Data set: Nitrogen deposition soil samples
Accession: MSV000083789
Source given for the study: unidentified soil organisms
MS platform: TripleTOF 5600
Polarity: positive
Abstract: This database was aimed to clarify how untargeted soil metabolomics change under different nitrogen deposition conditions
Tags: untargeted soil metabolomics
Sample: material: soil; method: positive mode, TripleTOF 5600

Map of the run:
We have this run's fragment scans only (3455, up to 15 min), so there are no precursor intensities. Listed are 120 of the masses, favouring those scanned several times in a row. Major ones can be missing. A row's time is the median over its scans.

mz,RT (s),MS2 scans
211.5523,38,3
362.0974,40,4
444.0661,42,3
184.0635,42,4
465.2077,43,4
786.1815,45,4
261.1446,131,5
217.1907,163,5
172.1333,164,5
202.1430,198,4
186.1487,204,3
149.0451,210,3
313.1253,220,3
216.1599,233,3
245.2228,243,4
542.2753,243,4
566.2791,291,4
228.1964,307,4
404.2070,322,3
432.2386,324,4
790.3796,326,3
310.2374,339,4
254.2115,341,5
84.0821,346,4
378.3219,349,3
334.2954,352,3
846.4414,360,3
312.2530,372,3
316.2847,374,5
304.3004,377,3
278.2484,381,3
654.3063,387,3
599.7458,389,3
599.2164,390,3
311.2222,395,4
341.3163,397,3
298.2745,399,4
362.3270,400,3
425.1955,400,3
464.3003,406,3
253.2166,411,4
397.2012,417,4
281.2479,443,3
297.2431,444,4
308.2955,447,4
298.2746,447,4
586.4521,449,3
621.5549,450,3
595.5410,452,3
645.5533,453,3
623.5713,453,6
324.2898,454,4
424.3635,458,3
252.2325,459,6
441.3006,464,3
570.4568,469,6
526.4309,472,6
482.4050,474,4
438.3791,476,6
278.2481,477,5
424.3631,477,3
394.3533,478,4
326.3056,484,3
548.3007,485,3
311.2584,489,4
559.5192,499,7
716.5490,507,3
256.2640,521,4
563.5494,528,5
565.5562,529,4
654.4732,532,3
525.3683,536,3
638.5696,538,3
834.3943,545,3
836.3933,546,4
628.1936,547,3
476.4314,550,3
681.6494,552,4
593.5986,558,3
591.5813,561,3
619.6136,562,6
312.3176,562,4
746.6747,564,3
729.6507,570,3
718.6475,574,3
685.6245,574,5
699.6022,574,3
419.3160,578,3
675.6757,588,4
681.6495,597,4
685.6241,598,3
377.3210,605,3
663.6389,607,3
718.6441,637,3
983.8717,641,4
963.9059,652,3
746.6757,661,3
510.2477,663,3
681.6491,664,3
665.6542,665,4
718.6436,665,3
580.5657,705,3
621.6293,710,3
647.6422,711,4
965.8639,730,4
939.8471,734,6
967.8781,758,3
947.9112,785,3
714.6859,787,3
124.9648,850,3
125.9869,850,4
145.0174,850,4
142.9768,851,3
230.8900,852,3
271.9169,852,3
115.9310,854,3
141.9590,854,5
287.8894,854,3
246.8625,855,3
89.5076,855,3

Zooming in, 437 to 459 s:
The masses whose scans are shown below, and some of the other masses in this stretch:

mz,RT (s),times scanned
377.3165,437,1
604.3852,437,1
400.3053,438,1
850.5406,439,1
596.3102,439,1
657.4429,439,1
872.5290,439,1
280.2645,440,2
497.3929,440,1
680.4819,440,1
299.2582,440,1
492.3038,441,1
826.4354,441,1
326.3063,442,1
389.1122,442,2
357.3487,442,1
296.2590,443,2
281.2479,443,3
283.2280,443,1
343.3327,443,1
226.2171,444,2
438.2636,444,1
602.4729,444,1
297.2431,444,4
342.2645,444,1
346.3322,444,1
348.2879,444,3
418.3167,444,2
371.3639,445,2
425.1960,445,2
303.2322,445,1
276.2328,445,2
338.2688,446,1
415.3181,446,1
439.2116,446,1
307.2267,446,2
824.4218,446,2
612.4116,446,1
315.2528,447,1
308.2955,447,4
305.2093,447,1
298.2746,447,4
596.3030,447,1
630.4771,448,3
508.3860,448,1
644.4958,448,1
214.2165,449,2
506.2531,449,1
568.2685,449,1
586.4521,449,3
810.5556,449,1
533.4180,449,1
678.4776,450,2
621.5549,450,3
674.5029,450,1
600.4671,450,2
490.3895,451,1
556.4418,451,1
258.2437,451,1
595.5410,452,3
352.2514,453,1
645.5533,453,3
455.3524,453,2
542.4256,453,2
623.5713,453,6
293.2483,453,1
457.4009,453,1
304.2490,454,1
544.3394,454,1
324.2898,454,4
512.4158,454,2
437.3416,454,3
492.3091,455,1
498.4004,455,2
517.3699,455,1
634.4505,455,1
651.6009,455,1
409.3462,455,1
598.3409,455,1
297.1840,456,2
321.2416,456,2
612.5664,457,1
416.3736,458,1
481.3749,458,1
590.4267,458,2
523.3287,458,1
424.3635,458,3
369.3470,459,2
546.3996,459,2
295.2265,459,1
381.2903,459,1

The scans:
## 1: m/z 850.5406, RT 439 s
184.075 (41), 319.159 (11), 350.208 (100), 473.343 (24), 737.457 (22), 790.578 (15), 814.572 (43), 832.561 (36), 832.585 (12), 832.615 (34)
Best ion formula, uncertain: C50H77NO8P+.
Ranked candidates for C50H76NO8P [M+H]+:
  CCCCCCCCCCCCCCCC(=O)OCC(COP(=O)([O-])OCC[N+](C)(C)C)OC(=O)CCCCCCCCCc1ccc2ccc3cccc4ccc1c2c34 (0.44)
  other (0.56)
Fragment ions:
  350.208 C16H33NO5P+
  737.457 C44H66O7P+

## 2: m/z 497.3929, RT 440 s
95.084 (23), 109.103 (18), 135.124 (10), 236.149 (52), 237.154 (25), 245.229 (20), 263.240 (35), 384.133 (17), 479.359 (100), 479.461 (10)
Fragments with one fitting formula: 109.103 C8H13+.

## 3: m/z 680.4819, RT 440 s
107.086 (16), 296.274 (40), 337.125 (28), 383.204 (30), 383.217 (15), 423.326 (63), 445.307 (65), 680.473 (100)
Formula candidates: C42H67NO4P+ 0.14. Fragments with one fitting formula: 107.086 C8H11+.

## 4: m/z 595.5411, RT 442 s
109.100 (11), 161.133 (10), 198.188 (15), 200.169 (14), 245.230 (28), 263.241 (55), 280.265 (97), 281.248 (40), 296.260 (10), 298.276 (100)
Ion formula C36H71N2O4+; adduct and structure open.
Fragment ions:
  109.100 C8H13+
  161.133 C12H17+
  280.265 C18H34NO+
  281.248 C18H33O2+
  296.260 C18H34NO2+
  298.276 C18H36NO2+

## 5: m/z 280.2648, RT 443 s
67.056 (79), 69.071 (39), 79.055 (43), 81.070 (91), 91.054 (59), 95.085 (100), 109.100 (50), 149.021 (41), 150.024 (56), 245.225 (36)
Ion formula C18H34NO+; adduct and structure open.
Fragment ions:
  67.056 C5H7+
  69.071 C5H9+
  79.055 C6H7+
  81.070 C6H9+
  91.054 C7H7+
  95.085 C7H11+
  245.225 C18H29+ loss of H2O + NH3

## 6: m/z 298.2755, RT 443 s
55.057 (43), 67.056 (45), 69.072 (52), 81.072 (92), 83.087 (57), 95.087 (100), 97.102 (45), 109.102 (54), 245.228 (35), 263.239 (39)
Ion formula C18H36NO2+; adduct and structure open.
Fragment ions:
  81.072 C6H9+
  95.087 C7H11+
  97.102 C7H13+
  109.102 C8H13+
  245.228 C18H29+ loss of 2 H2O + NH3
  263.239 C18H31O+ loss of H2O + NH3

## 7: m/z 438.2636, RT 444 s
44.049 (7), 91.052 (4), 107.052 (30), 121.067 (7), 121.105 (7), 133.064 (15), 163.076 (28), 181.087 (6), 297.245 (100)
Level 3: LPE 15:1 | C20H40NO7P | [M+H]+.
Fragment ions:
  44.049 C2H6N+
  133.064 C9H9O+
  163.076 C10H11O2+
  181.087 C10H13O3+
  297.245 C18H33O3+

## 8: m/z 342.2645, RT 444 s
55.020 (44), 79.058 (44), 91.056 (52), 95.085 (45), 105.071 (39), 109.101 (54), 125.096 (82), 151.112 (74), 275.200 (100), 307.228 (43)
Ion formula C19H36NO4+; adduct and structure open.
Fragment ions:
  95.085 C7H11+
  105.071 C8H9+
  109.101 C8H13+
  125.096 C8H13O+
  151.112 C10H15O+
  275.200 C18H27O2+
  307.228 C19H31O3+ loss of H2O + NH3

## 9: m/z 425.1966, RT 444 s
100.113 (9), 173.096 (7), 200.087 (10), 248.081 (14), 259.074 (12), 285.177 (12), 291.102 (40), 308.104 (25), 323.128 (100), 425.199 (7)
Ion formula C25H29O6+; adduct and structure open.
Fragment ions:
  173.096 C12H13O+
  291.102 C19H15O3+
  323.128 C20H19O4+
  425.199 C25H29O6+ (precursor)

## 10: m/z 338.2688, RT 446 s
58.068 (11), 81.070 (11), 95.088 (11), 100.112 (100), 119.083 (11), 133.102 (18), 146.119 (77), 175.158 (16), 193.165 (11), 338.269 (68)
Ion formula C20H36NO3+; adduct and structure open. This ion alone may not settle the call.
Fragment ions:
  81.070 C6H9+
  100.112 C6H14N+
  133.102 C10H13+
  338.269 C20H36NO3+ (precursor)

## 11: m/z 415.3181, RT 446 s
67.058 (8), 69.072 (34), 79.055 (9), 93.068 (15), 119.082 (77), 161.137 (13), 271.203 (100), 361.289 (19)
Ion formula C27H43O3+; adduct and structure open. A better scan would help confirm this.

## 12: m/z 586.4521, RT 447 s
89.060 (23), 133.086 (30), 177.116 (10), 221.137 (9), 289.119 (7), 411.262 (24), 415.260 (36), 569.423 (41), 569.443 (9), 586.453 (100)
Ion formula C29H64NO10+; adduct and structure open.
Fragment ions:
  89.060 C4H9O2+
  133.086 C6H13O3+
  569.423 C29H61O10+ loss of NH3
  586.453 C29H64NO10+ (precursor)

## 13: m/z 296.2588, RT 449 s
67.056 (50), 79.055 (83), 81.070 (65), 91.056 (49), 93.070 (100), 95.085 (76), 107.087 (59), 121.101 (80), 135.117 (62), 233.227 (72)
Ion formula C18H34NO2+; adduct and structure open.
Fragment ions:
  67.056 C5H7+
  79.055 C6H7+
  81.070 C6H9+
  91.056 C7H7+
  93.070 C7H9+
  95.085 C7H11+
  107.087 C8H11+
  121.101 C9H13+
  135.117 C10H15+
  233.227 C17H29+ loss of CH5NO2

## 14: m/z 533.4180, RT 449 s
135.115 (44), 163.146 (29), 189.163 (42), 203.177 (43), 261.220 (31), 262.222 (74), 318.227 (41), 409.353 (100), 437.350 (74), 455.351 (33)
Not annotated.

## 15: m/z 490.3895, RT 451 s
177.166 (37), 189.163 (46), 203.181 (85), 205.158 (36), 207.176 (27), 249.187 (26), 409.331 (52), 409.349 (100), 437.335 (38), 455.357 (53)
[M+NH4]+ of C30H48O4; probably Maslinic acid, CC1(C)CCC2(C(=O)O)CCC3(C)C(=CCC4C5(C)CC(O)C(O)C(C)(C)C5CCC43C)C2C1 or a near isomer.
Ranked candidates for C30H48O4 [M+NH4]+:
  Maslinic acid, CC1(C)CCC2(C(=O)O)CCC3(C)C(=CCC4C5(C)CC(O)C(O)C(C)(C)C5CCC43C)C2C1 (0.32)
  Corosolic acid, CC1CCC2(C(=O)O)CCC3(C)C(=CCC4C5(C)CC(O)C(O)C(C)(C)C5CCC43C)C2C1C (0.20)
  other (0.48)
Fragment ions:
  189.163 C14H21+
  203.181 C15H23+
  205.158 C14H21O+
  207.176 C14H23O+
  249.187 C16H25O2+
  409.331 C25H45O4+ loss of C5H7N
  409.349 C29H45O+
  455.357 C30H47O3+ loss of H2O + NH3

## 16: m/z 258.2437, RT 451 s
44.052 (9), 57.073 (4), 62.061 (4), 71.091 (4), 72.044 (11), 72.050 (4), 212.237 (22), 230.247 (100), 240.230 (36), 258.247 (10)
Likely formula C15H31NO2 ([M+H]+, ion C15H32NO2+).
Ranked candidates for C15H31NO2 [M+H]+:
  CCCCCCCCCCCCN(C=O)CCO (in silico) (0.20)
  other (0.80)
Fragment ions:
  72.044 C3H6NO+
  212.237 C14H30N+ loss of CH2O2
  230.247 C14H32NO+ loss of CO

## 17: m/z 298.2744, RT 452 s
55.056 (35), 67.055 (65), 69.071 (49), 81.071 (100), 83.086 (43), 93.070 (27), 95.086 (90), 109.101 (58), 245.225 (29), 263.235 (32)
Ion formula C18H36NO2+; adduct and structure open.
Fragment ions:
  67.055 C5H7+
  69.071 C5H9+
  81.071 C6H9+
  83.086 C6H11+
  93.070 C7H9+
  95.086 C7H11+
  109.101 C8H13+

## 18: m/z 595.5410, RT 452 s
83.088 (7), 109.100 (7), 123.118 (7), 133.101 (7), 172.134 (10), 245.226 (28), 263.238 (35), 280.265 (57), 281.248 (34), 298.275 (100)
Ion formula C36H71N2O4+; adduct and structure open.
Fragment ions:
  109.100 C8H13+
  123.118 C9H15+
  133.101 C10H13+
  172.134 C9H18NO2+
  245.226 C18H29+
  263.238 C18H31O+
  280.265 C18H34NO+
  281.248 C18H33O2+
  298.275 C18H36NO2+

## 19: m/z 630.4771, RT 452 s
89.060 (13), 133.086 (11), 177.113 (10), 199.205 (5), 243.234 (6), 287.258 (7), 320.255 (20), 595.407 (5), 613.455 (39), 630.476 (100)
Best ion formula, uncertain: C31H68NO11+. The call may need more than this one scan.
Ranked candidates for C31H64O11 [M+NH4]+:
  CCCCCCCCCCCOCCOCCOCCOCCOCCOCCOCCOCCOCCOCCO (0.24)
  other (0.76)
Fragment ions:
  89.060 C4H9O2+
  133.086 C6H13O3+
  177.113 C8H17O4+
  199.205 C13H27O+
  243.234 C15H31O2+
  287.258 C17H35O3+
  613.455 C31H65O11+ loss of NH3
  630.476 C31H68NO11+ (precursor)

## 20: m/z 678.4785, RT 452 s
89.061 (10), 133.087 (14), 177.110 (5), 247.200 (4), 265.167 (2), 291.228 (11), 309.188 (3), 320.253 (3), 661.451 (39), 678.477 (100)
Best ion formula, uncertain: C35H68NO11+.
Ranked candidates for C35H64O11 [M+NH4]+:
  CCCCCCCCCc1ccc(OCCOCCOCCOCCOCCOCCOCCOCCOCCOCCO)cc1 (0.43)
  other (0.57)
Fragment ions:
  89.061 C4H9O2+
  133.087 C6H13O3+
  265.167 C12H25O6+
  309.188 C21H25O2+
  661.451 C35H65O11+ loss of NH3
  678.477 C35H68NO11+ (precursor)

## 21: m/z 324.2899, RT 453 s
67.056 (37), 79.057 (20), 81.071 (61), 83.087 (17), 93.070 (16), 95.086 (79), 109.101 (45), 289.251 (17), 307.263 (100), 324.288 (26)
Ion formula C20H38NO2+; adduct and structure open.
Fragment ions:
  81.071 C6H9+
  83.087 C6H11+
  93.070 C7H9+
  95.086 C7H11+
  109.101 C8H13+
  289.251 C20H33O+ loss of H2O + NH3
  307.263 C20H35O2+ loss of NH3
  324.288 C20H38NO2+ (precursor)

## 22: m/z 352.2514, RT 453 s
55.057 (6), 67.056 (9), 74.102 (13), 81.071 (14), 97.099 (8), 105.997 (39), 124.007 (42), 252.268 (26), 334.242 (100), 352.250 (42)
Likely formula C17H37NO4S ([M+H]+, ion C17H38NO4S+). Likely class: Organic sulfonic acids and derivatives.
Fragment ions:
  67.056 C5H7+
  81.071 C6H9+
  105.997 C2H4NO2S+
  124.007 C2H6NO3S+
  252.268 C17H34N+
  334.242 C17H36NO3S+ loss of H2O
  352.250 C17H38NO4S+ (precursor)

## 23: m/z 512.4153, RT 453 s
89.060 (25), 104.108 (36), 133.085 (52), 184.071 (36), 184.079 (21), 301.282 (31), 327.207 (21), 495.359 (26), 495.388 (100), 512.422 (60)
Precursor loses NH3 to 495.388. Fragments with one fitting formula: 104.108 C5H14NO+, 89.060 C4H9O2+.

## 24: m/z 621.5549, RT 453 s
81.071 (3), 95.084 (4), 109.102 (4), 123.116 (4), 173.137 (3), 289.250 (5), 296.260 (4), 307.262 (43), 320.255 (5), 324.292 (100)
Best ion formula, uncertain: C38H73N2O4+.
Fragment ions:
  109.102 C8H13+
  289.250 C15H33N2O3+
  296.260 C18H34NO2+
  324.292 C20H38NO2+

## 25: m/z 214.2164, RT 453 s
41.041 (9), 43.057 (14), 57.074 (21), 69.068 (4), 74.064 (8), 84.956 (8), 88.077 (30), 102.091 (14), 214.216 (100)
Tentatively Tridecanamide, CCCCCCCCCCCCC(N)=O or a related isomer (C13H27NO, [M+H]+).

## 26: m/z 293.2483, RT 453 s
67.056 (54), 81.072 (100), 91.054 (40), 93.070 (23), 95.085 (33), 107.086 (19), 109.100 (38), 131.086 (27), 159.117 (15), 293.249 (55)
Ion formula C19H33O2+; adduct and structure open.
Fragment ions:
  67.056 C5H7+
  91.054 C7H7+
  93.070 C7H9+
  95.085 C7H11+
  107.086 C8H11+
  131.086 C10H11+
  159.117 C12H15+
  293.249 C19H33O2+ (precursor)

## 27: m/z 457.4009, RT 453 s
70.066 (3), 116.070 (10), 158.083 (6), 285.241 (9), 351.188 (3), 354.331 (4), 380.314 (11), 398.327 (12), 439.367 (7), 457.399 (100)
Formula candidates: C26H53N2O4+ 0.23. Precursor loses C3H9N to 398.327. Fragments with one fitting formula: 116.070 C5H10NO2+, 70.066 C4H8N+.

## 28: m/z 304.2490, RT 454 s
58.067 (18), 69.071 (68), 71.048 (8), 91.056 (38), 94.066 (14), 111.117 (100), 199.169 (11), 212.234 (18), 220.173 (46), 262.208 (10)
Tentatively 2,2,4-Trimethyl-1,3-pentadienol diisobutyrate, CC(C)C(=O)OCC(C)(C)C(OC(=O)C(C)C)C(C)C (C16H30O4, [M+NH4]+). This ion alone may not settle the call.
Fragment ions:
  69.071 C5H9+
  71.048 C4H7O+
  111.117 C8H15+
  199.169 C12H23O2+

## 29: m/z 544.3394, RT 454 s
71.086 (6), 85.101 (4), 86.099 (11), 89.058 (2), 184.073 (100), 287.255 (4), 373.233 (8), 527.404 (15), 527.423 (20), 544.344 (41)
Tentatively the lipid LPC 20:4 (C28H50NO7P, [M+H]+).
Fragment ions:
  71.086 C5H11+
  85.101 C6H13+
  184.073 C5H15NO4P+
  373.233 C16H38O7P+
  544.344 C28H51NO7P+ (precursor)

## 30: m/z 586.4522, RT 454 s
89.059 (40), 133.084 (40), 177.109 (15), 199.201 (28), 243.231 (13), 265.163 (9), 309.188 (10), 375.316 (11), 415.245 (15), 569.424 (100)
Likely formula C29H60O10 ([M+NH4]+, ion C29H64NO10+).
Ranked candidates for C29H60O10 [M+NH4]+:
  CCCCCCCCCCCOCCOCCOCCOCCOCCOCCOCCOCCOCCO (0.49)
  other (0.51)
Fragment ions:
  89.059 C4H9O2+
  243.231 C15H31O2+
  265.163 C12H25O6+
  569.424 C29H61O10+ loss of NH3

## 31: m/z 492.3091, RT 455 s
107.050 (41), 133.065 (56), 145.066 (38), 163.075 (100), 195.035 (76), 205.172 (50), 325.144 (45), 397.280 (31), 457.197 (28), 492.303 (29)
Best ion formula, uncertain: C31H42NO4+.
Fragment ions:
  107.050 C7H7O+
  133.065 C9H9O+
  145.066 C10H9O+
  163.075 C10H11O2+
  325.144 C20H21O4+

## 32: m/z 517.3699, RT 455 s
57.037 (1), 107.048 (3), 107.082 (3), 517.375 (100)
Tentatively Dodecylheptaglycol, CCCCCCCCCCCCOCCOCCOCCOCCOCCOCCOCCO or a related isomer (C26H54O8, [M+Na]+). Likely class: Organooxygen compounds. This ion alone may not settle the call.

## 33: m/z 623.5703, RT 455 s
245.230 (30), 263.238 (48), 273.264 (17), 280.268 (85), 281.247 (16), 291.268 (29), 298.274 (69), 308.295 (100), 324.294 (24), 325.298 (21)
No confident match or formula.

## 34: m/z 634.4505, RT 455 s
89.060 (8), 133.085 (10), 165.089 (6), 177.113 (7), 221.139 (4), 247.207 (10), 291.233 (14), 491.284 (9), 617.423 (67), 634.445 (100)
Precursor loses NH3 to 617.423. Fragments with one fitting formula: 89.060 C4H9O2+.

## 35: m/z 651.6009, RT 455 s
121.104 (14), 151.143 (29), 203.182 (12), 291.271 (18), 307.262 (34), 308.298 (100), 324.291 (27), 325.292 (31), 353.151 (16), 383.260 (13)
Best ion formula, uncertain: C40H79N2O4+. A better scan would help confirm this.
Fragment ions:
  291.271 C20H35O+
  308.298 C20H38NO+
  324.291 C20H38NO2+
  325.292 C24H37+

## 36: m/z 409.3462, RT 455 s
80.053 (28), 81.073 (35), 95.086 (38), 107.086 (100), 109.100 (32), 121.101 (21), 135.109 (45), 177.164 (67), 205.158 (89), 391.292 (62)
Formula candidates: C29H45O+ 0.59. If C29H45O+: assigned product ions: 205.158 C14H21O+, 177.164 C13H21+, 121.101 C9H13+, 109.100 C8H13+, 107.086 C8H11+, 95.086 C7H11+.

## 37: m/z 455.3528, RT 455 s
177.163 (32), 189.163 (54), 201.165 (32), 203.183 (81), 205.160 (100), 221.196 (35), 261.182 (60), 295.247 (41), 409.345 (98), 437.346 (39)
Comes out with scan 15, and the two masses fit one molecule, C30H48O4, as [M+NH4]+ there and [M+H-H2O]+ here. The ion is then C30H47O3+.

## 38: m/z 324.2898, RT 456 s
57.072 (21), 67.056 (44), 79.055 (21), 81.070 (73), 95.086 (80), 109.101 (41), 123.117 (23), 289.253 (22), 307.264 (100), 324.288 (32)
Ion formula C20H38NO2+; adduct and structure open.
Fragment ions:
  79.055 C6H7+
  81.070 C6H9+
  95.086 C7H11+
  109.101 C8H13+
  123.117 C9H15+
  289.253 C20H33O+ loss of H2O + NH3
  307.264 C20H35O2+ loss of NH3
  324.288 C20H38NO2+ (precursor)

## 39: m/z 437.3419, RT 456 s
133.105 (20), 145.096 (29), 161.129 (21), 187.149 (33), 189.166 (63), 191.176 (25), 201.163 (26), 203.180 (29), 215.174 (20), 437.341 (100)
Appears at about the same time as scan 15, and together they fit one molecule, C30H48O4, as [M+NH4]+ there and [M+H-2H2O]+ here. That would make the ion C30H45O2+.

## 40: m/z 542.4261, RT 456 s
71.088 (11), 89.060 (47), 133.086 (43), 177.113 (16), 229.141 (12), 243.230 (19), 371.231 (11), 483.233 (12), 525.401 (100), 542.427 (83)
Likely formula C27H56O9 ([M+NH4]+, ion C27H60NO9+). Likely class: Organooxygen compounds. A better scan would help confirm this.
Ranked candidates for C27H56O9 [M+NH4]+:
  CCCCCCCCCCCOCCOCCOCCOCCOCCOCCOCCOCCO (0.45)
  other (0.55)
Fragment ions:
  89.060 C4H9O2+
  133.086 C6H13O3+
  177.113 C8H17O4+
  243.230 C15H31O2+
  371.231 C16H35O9+
  525.401 C27H57O9+ loss of NH3
  542.427 C27H60NO9+ (precursor)

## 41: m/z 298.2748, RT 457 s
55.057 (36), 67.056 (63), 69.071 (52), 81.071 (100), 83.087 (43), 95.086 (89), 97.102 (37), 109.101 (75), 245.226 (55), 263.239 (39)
Ion formula C18H36NO2+; adduct and structure open.
Fragment ions:
  69.071 C5H9+
  81.071 C6H9+
  83.087 C6H11+
  95.086 C7H11+
  97.102 C7H13+
  109.101 C8H13+
  245.226 C18H29+ loss of 2 H2O + NH3
  263.239 C18H31O+ loss of H2O + NH3

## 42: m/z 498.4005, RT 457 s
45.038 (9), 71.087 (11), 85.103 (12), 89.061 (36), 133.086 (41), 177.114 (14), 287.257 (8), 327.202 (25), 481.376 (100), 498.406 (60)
Precursor loses NH3 to 481.376. Fragments with one fitting formula: 89.061 C4H9O2+, 85.103 C6H13+, 71.087 C5H11+.

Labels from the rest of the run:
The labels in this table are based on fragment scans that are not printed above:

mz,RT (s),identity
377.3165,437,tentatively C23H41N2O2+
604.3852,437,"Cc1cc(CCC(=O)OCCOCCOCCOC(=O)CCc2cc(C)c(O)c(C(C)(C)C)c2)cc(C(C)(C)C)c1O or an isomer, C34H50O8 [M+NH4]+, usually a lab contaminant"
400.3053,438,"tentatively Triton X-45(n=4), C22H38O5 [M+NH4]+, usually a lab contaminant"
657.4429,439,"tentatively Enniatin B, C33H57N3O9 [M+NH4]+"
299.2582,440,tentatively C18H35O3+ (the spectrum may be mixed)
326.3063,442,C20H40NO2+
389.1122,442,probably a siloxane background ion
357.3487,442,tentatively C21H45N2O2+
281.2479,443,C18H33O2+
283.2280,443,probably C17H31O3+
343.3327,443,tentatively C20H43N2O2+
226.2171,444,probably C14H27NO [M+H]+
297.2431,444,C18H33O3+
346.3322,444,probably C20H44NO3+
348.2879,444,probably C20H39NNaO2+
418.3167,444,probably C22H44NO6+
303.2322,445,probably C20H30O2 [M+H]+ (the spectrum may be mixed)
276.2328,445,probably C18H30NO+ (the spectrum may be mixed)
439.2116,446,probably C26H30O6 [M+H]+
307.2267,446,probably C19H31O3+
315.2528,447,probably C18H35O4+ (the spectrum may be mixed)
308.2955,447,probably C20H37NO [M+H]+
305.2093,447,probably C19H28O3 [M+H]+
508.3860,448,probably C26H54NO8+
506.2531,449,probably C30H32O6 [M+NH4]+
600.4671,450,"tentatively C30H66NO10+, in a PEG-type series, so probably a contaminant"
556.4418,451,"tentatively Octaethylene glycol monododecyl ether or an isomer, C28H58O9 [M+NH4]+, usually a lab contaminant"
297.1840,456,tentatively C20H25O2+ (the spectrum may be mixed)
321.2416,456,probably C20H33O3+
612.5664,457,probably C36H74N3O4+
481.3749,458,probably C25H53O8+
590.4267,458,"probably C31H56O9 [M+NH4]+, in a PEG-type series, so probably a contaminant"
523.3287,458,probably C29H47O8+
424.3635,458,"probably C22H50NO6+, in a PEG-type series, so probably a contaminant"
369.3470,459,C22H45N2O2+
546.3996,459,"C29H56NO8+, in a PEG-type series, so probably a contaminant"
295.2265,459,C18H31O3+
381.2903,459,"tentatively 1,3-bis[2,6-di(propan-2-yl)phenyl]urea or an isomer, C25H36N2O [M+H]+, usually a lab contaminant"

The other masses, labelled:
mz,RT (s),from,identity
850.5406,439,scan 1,tentatively C50H77NO8P+
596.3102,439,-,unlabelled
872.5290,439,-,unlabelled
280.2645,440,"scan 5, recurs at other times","C18H34NO+ (perhaps background, or a peak's tail)"
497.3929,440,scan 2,unlabelled
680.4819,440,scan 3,unlabelled
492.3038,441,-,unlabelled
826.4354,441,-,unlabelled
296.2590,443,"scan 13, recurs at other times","C18H34NO2+ (perhaps background, or a peak's tail)"
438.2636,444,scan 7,"LPE 15:1, C20H40NO7P [M+H]+"
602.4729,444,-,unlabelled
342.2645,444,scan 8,C19H36NO4+
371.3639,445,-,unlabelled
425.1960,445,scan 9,C25H29O6+
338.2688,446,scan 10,probably C20H36NO3+
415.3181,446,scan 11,probably C27H43O3+
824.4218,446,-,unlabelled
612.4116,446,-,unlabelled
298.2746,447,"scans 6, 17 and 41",C18H36NO2+
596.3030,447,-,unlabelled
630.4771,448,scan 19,"tentatively C31H68NO11+, in a PEG-type series, so probably a contaminant"
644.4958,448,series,"probably an ethoxylated polymer, in a series 44.026 Da apart in neutral mass"
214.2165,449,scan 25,"tentatively Tridecanamide or an isomer, C13H27NO [M+H]+"
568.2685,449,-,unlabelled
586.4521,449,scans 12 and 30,"probably C29H60O10 [M+NH4]+, in a PEG-type series, so probably a contaminant"
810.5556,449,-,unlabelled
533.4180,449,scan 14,unlabelled
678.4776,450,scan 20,"tentatively C35H68NO11+, in a PEG-type series, so probably a contaminant"
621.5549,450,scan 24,tentatively C38H73N2O4+
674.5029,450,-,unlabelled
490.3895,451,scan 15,"likely Maslinic acid or an isomer, C30H48O4 [M+NH4]+"
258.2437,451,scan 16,probably C15H31NO2 [M+H]+
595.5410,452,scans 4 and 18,C36H71N2O4+
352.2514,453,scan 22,probably C17H37NO4S [M+H]+
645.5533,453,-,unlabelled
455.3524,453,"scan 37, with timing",probably [M+H-H2O]+ of the molecule that gives 490.3895 (likely Maslinic acid or an isomer)
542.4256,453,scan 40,"probably C27H56O9 [M+NH4]+, in a PEG-type series, so probably a contaminant"
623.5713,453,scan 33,unlabelled
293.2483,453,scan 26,C19H33O2+
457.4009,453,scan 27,unlabelled
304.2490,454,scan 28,"tentatively 2,2,4-Trimethyl-1,3-pentadienol diisobutyrate, C16H30O4 [M+NH4]+, usually a lab contaminant"
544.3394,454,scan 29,"tentatively LPC 20:4, C28H50NO7P [M+H]+"
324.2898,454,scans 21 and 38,C20H38NO2+
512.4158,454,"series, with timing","probably [M+NH4]+ of the molecule that gives 517.3699 (tentatively Dodecylheptaglycol or an isomer), usually a lab contaminant"
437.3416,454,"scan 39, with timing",probably [M+H-2H2O]+ of the molecule that gives 490.3895 (likely Maslinic acid or an isomer)
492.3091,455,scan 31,tentatively C31H42NO4+
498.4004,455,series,"probably an ethoxylated polymer, in a series 44.026 Da apart in neutral mass"
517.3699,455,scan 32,"tentatively Dodecylheptaglycol or an isomer, C26H54O8 [M+Na]+, usually a lab contaminant"
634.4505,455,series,"probably an ethoxylated polymer, in a series 44.026 Da apart in neutral mass"
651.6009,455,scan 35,tentatively C40H79N2O4+
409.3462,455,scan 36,unlabelled
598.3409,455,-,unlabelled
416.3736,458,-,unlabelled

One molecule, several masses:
- At 451 s, 3 masses probably come from one molecule, likely Maslinic acid or an isomer (C30H48O4): 490.3895 [M+NH4]+, 455.3524 [M+H-H2O]+ and 437.3416 [M+H-2H2O]+.
- At 455 s, 2 masses probably come from one molecule, tentatively Dodecylheptaglycol or an isomer (C26H54O8), usually a lab contaminant: 517.3699 [M+Na]+ and 512.4158 [M+NH4]+.